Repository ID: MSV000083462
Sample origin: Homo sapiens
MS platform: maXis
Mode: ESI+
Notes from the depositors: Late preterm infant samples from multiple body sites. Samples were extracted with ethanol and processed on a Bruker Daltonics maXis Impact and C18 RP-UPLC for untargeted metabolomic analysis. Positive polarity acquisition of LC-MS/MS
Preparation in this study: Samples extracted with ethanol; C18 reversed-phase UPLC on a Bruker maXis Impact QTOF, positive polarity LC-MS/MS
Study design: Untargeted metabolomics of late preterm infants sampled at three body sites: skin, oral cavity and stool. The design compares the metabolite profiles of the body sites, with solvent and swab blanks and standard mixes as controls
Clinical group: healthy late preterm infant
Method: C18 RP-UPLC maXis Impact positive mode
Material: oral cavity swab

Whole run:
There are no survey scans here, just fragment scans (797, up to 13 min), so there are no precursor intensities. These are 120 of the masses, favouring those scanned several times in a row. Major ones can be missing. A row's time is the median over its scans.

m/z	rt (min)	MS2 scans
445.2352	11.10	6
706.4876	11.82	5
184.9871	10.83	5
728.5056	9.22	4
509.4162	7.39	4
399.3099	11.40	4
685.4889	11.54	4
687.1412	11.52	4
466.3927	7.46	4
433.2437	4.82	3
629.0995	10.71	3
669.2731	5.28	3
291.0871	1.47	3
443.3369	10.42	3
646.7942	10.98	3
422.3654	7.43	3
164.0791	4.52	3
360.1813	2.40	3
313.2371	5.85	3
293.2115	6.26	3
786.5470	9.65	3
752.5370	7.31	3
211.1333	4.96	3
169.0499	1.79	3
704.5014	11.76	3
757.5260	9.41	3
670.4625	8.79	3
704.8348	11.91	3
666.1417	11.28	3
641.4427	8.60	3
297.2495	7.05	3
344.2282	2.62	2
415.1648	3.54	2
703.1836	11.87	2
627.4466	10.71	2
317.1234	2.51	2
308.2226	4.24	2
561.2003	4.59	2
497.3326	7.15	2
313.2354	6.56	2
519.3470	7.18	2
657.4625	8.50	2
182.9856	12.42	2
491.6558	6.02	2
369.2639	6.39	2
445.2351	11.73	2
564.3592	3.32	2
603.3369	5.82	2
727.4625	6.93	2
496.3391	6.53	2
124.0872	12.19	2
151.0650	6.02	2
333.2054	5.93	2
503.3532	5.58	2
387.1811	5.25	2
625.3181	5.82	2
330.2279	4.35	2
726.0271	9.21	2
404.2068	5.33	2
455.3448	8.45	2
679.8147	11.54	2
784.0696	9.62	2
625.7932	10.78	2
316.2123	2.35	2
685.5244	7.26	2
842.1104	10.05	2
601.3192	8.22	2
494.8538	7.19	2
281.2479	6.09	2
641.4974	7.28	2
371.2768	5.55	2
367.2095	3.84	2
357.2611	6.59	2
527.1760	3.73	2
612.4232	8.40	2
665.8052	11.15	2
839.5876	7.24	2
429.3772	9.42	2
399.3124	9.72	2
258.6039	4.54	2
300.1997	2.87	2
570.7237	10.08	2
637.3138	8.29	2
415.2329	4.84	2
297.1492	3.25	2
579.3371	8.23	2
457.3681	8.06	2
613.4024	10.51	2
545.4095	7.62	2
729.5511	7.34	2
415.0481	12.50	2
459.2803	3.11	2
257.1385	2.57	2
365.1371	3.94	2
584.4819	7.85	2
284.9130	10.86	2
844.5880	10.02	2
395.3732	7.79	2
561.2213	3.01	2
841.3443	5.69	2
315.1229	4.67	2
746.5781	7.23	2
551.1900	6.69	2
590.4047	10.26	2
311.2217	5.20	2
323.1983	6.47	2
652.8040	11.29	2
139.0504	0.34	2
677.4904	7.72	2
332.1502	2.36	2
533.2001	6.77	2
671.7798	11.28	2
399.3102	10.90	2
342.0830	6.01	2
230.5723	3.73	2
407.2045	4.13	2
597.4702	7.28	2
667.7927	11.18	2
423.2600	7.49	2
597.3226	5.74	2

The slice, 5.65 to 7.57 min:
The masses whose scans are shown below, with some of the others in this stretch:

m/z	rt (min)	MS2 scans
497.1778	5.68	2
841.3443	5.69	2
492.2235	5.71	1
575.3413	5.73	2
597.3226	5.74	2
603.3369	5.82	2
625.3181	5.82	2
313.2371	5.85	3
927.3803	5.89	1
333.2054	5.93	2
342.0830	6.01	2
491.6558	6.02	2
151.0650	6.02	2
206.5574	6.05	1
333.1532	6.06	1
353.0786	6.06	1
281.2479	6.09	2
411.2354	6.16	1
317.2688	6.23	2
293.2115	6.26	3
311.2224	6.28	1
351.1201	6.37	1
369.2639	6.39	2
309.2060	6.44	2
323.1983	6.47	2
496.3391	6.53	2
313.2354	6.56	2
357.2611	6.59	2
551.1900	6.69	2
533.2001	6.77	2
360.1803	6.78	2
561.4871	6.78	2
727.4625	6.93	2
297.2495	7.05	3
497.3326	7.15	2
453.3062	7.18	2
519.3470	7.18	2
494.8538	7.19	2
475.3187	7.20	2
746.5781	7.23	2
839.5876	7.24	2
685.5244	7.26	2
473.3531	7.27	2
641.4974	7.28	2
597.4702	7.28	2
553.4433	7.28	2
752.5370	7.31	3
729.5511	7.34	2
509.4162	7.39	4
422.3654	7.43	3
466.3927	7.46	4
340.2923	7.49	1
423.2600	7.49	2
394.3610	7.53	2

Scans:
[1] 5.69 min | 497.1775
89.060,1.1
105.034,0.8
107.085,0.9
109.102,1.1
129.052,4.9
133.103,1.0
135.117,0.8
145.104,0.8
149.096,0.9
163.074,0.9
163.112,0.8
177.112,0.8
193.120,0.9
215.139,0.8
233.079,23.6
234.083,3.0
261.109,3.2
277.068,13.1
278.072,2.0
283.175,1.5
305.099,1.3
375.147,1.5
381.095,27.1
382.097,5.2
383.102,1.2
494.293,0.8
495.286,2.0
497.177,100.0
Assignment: Ion C25H30NaO9+, likely [M+Na]+ of C25H30O9; structure open. (p = 0.88). Likely class: Benzene and substituted derivatives.
Annotated peaks:
- m/z 89.060 C4H9O2+
- m/z 129.052 C4H10NaO3+
- m/z 233.079 C11H14NaO4+
- m/z 261.109 C13H18NaO4+
- m/z 277.068 C12H14NaO6+
- m/z 305.099 C14H18NaO6+
- m/z 381.095 C19H18NaO7+
- m/z 497.177 C25H30NaO9+ (precursor)

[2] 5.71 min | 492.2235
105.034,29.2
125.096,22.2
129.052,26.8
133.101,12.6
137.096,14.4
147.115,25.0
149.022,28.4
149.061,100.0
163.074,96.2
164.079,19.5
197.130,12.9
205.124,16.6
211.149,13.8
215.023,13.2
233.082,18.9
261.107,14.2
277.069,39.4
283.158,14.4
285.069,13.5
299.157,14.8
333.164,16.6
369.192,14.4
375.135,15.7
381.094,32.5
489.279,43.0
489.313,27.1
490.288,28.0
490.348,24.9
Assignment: Elutes with scan 1, and together they fit one molecule, C25H30O9, as [M+Na]+ there and [M+NH4]+ here. So this ion is probably C25H34NO9+.

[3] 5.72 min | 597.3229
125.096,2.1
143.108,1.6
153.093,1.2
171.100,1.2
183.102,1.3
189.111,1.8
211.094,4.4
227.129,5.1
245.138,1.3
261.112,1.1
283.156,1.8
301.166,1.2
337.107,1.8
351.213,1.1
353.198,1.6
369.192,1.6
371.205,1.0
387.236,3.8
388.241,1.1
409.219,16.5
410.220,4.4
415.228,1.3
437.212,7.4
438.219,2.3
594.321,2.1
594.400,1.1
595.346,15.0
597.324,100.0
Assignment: Best ion formula, uncertain: C29H50NaO11+.
Annotated peaks:
- m/z 125.096 C8H13O+
- m/z 171.100 C7H16NaO3+
- m/z 183.102 C10H15O3+
- m/z 211.094 C9H16NaO4+
- m/z 227.129 C12H19O4+
- m/z 245.138 C12H21O5+
- m/z 283.156 C15H23O5+
- m/z 301.166 C15H25O6+
- m/z 351.213 C18H32NaO5+
- m/z 353.198 C19H29O6+
- m/z 369.192 C19H29O7+
- m/z 409.219 C20H34NaO7+
- m/z 415.228 C19H36NaO8+
- m/z 437.212 C21H34NaO8+
- m/z 597.324 C29H50NaO11+ (precursor)

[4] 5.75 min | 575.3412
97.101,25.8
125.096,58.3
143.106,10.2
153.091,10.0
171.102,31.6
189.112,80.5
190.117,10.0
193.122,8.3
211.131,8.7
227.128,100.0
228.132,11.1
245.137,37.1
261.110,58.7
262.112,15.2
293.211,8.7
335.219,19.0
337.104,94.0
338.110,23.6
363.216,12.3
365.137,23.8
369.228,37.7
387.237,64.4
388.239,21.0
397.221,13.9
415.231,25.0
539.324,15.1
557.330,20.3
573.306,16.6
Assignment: Best ion formula, uncertain: C29H51O11+.
Annotated peaks:
- m/z 97.101 C7H13+
- m/z 125.096 C8H13O+
- m/z 143.106 C8H15O2+
- m/z 153.091 C9H13O2+
- m/z 171.102 C9H15O3+
- m/z 189.112 C9H17O4+
- m/z 193.122 C12H17O2+
- m/z 227.128 C12H19O4+
- m/z 245.137 C12H21O5+
- m/z 293.211 C18H29O3+
- m/z 369.228 C20H33O6+
- m/z 387.237 C20H35O7+
- m/z 397.221 C21H33O7+
- m/z 415.231 C21H35O8+
- m/z 539.324 C29H47O9+
- m/z 557.330 C29H49O10+

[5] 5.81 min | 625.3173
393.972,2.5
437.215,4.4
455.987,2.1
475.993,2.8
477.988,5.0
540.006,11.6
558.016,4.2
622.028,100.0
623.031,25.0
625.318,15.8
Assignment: Best ion formula, uncertain: C30H50NaO12+. A better scan would help confirm this. Some main peaks are unassigned, so the spectrum may be mixed.

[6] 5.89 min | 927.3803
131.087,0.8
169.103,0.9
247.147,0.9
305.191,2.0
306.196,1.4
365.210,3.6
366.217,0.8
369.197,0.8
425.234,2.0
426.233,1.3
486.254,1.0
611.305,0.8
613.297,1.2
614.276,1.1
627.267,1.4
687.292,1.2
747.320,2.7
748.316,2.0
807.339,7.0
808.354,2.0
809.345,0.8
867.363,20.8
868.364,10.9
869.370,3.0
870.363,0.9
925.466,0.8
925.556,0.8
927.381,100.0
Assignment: Losses from the precursor: C2H4O2 to 867.363, C6H12O6 to 747.320.

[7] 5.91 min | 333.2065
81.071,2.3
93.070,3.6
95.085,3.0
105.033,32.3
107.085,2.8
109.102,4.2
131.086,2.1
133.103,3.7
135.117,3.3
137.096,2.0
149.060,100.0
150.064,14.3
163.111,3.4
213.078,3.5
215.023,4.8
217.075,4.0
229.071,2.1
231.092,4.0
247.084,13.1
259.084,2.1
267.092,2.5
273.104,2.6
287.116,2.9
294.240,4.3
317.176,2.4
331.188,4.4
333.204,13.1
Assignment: Best ion formula, uncertain: C18H30NaO4+. Another ion of the same compound would help confirm this. (p = 0.54).
Annotated peaks:
- m/z 105.033 C7H5O+
- m/z 109.102 C8H13+
- m/z 149.060 C9H9O2+
- m/z 333.204 C18H30NaO4+ (precursor)

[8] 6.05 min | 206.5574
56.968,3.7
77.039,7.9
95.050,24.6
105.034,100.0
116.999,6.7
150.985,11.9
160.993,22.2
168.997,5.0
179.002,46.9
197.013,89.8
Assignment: Unassigned.

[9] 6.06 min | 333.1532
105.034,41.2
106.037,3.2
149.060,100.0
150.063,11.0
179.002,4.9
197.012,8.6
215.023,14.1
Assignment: [M+NH4]+ of C18H18O5, probably Diethylene glycol dibenzoate, O=C(OCCOCCOC(=O)c1ccccc1)c1ccccc1. What was isolated is the M+1 isotope of that ion. (p = 0.76)

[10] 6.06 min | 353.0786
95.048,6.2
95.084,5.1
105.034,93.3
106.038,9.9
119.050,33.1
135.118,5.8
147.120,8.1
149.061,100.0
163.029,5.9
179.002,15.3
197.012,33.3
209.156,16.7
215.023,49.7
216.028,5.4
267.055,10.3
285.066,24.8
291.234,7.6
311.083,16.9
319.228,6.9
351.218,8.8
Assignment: [M+K]+ of C18H18O5, probably Diethylene glycol dibenzoate, O=C(OCCOCCOC(=O)c1ccccc1)c1ccccc1. (p = 0.84). Likely class: Benzene and substituted derivatives.
Annotated peaks:
- m/z 95.048 C6H7O+
- m/z 105.034 C7H5O+ benzoyl
- m/z 119.050 C8H7O+
- m/z 149.061 C9H9O2+ (piece *CCOC(=O)c1ccccc1)
Structure candidates for C18H18O5 [M+K]+, most likely first:
- Diethylene glycol dibenzoate, O=C(OCCOCCOC(=O)c1ccccc1)c1ccccc1, p=84%
- not listed, p=16%

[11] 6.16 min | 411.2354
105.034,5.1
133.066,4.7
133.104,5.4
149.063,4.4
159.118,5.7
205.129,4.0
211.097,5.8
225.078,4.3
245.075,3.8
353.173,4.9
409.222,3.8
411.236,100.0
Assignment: The ion is C20H36NaO7+. Another ion of the same compound would help confirm this.

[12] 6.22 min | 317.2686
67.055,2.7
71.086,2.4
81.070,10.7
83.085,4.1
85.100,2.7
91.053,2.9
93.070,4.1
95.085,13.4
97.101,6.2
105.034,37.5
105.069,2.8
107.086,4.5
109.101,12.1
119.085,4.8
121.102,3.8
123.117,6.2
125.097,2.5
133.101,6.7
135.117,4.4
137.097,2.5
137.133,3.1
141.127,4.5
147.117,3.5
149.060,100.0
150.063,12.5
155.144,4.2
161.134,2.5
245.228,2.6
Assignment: Ion C18H37O4+, likely [M+H]+ of C18H36O4; structure open.

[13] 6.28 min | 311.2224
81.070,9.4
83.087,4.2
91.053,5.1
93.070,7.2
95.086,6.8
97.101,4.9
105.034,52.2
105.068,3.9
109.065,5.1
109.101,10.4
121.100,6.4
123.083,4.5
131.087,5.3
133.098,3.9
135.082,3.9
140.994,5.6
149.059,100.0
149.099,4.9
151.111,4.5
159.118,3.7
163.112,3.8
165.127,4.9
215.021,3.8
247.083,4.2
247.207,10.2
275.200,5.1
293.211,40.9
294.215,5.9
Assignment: Ion C18H31O4+, likely [M+H]+ of C18H30O4; structure open. (p = 0.88).
Annotated peaks:
- m/z 81.070 C6H9+
- m/z 93.070 C7H9+
- m/z 95.086 C7H11+
- m/z 97.101 C7H13+
- m/z 105.034 C7H5O+
- m/z 109.065 C7H9O+
- m/z 109.101 C8H13+
- m/z 149.059 C9H9O2+
- m/z 165.127 C11H17O+
- m/z 247.207 C17H27O+
- m/z 275.200 C18H27O2+
- m/z 293.211 C18H29O3+

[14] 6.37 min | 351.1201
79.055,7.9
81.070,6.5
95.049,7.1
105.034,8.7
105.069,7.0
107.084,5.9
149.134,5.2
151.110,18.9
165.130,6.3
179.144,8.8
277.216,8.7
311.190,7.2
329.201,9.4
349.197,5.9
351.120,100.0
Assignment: The ion is C19H20NaO5+. Another ion of the same compound would help confirm this.

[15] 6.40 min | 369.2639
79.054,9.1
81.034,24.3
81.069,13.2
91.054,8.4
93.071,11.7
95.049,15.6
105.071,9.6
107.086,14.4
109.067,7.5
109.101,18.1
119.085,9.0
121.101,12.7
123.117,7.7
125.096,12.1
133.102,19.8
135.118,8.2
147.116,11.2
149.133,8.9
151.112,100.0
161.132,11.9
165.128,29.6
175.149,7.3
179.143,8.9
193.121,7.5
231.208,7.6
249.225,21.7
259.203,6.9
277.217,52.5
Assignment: Likely the lipid MG 18:3;O (C21H36O5, [M+H]+). (p = 0.73).
Annotated peaks:
- m/z 79.054 C6H7+
- m/z 81.034 C5H5O+
- m/z 81.069 C6H9+
- m/z 91.054 C7H7+
- m/z 93.071 C7H9+
- m/z 95.049 C6H7O+
- m/z 105.071 C8H9+
- m/z 107.086 C8H11+
- m/z 109.101 C8H13+
- m/z 119.085 C9H11+
- m/z 121.101 C9H13+
- m/z 123.117 C9H15+
- m/z 125.096 C8H13O+
- m/z 133.102 C10H13+
- m/z 135.118 C10H15+
- m/z 147.116 C11H15+
- m/z 149.133 C11H17+
- m/z 151.112 C10H15O+
- m/z 161.132 C12H17+
- m/z 165.128 C11H17O+
- m/z 175.149 C13H19+
- m/z 179.143 C12H19O+
- m/z 193.121 C12H17O2+
- m/z 277.217 C18H29O2+

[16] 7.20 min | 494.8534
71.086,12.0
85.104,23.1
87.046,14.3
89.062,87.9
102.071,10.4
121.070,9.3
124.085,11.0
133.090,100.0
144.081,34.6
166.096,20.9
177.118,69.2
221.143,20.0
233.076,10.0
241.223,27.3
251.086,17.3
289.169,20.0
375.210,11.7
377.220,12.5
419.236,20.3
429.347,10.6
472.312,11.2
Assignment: By mass alone: 144.081 C10H10N+, 71.086 C5H11+.

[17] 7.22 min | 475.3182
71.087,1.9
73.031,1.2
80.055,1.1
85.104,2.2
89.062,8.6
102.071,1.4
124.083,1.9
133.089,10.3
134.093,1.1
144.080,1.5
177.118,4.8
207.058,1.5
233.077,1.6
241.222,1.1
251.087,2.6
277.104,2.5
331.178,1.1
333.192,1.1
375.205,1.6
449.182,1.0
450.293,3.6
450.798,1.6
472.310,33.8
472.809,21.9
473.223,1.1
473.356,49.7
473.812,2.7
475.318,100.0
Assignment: Best ion formula, uncertain: C27H43N2O5+. This spectrum alone may not be enough to confirm it.

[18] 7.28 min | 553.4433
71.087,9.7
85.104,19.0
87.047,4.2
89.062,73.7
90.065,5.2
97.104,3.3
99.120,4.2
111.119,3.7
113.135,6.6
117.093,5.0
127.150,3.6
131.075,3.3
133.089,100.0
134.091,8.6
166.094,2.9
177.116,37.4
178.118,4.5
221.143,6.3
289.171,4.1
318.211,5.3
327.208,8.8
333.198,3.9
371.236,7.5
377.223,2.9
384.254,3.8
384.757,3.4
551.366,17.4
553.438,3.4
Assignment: Best ion formula, uncertain: C28H61N2O8+. Another ion of the same compound would help confirm this. (p = 0.67).
Annotated peaks:
- m/z 133.089 C9H11N+•
- m/z 177.116 C11H15NO+•
- m/z 553.438 C28H61N2O8+ (precursor)

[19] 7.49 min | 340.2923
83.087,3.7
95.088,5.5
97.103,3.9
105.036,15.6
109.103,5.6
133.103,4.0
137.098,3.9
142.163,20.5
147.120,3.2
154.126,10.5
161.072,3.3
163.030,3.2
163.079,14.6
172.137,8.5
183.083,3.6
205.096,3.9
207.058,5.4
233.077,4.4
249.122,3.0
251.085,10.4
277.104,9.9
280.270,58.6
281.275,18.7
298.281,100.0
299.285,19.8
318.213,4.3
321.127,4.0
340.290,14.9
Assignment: Losses from the precursor: C2H2O to 298.281, C2H4O2 to 280.270.

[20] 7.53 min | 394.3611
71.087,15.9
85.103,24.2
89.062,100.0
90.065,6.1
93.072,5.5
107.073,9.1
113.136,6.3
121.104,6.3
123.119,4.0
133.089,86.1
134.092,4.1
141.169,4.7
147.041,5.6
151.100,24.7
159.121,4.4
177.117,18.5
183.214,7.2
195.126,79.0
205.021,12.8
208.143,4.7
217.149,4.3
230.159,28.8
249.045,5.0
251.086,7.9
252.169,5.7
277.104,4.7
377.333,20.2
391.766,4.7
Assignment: Losses from the precursor: NH3 to 377.333. By mass alone: 71.087 C5H11+.

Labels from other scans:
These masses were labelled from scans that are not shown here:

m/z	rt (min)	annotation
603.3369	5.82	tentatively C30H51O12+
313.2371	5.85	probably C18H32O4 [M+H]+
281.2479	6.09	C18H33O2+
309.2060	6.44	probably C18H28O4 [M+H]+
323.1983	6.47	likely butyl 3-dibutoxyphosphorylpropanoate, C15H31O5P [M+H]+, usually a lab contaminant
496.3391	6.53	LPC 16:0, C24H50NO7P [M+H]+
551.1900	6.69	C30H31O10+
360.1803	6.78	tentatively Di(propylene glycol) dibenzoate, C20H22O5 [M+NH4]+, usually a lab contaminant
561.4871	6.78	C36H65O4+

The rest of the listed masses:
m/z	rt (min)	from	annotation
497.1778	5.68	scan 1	probably C25H30O9 [M+Na]+
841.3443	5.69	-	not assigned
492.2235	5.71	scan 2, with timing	probably [M+NH4]+ of the molecule that gives 497.1778 (C25H30O9)
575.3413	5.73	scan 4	tentatively C29H51O11+
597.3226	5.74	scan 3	tentatively C29H50NaO11+
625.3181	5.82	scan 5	tentatively C30H50NaO12+ (the spectrum may be mixed)
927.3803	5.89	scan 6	not assigned
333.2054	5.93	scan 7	tentatively C18H30NaO4+
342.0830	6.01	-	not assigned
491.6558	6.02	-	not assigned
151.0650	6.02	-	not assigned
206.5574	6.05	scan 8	not assigned
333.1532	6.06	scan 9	perhaps an isotope peak of C18H22NO5+
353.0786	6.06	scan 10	likely Diethylene glycol dibenzoate, C18H18O5 [M+K]+, usually a lab contaminant
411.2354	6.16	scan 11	probably C20H36NaO7+
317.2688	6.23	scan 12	probably C18H36O4 [M+H]+
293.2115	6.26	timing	probably [M+H-H2O]+ of the molecule that gives 311.2224 (C18H30O4)
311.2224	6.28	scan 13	probably C18H30O4 [M+H]+
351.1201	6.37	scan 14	probably C19H20NaO5+
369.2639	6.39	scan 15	likely MG 18:3;O, C21H36O5 [M+H]+
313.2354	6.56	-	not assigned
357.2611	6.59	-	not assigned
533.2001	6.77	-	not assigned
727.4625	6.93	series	likely an ethoxylated polymer, one of a series with steps of C2H4O
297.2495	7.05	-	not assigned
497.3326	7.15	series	likely an ethoxylated polymer, one of a series with steps of C2H4O
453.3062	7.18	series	likely an ethoxylated polymer, one of a series with steps of C2H4O
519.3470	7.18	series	likely an ethoxylated polymer, one of a series with steps of C2H4O
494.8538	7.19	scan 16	not assigned
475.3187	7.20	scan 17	tentatively C27H43N2O5+
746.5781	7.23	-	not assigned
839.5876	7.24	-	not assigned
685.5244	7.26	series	likely an ethoxylated polymer, one of a series with steps of C2H4O
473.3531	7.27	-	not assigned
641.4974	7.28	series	likely an ethoxylated polymer, one of a series with steps of C2H4O
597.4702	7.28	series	likely an ethoxylated polymer, one of a series with steps of C2H4O
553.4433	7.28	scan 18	tentatively C28H61N2O8+
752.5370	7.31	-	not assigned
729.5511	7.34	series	likely an ethoxylated polymer, one of a series with steps of C2H4O
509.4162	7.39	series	likely an ethoxylated polymer, one of a series with steps of C2H4O
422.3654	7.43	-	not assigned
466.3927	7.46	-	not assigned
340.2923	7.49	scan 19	not assigned
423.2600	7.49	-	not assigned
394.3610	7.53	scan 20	not assigned

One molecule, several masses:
- At 5.68 min, 2 masses probably come from one molecule, C25H30O9: 497.1778 [M+Na]+ and 492.2235 [M+NH4]+.
- At 6.28 min, 2 masses probably come from one molecule, C18H30O4: 311.2224 [M+H]+ and 293.2115 [M+H-H2O]+.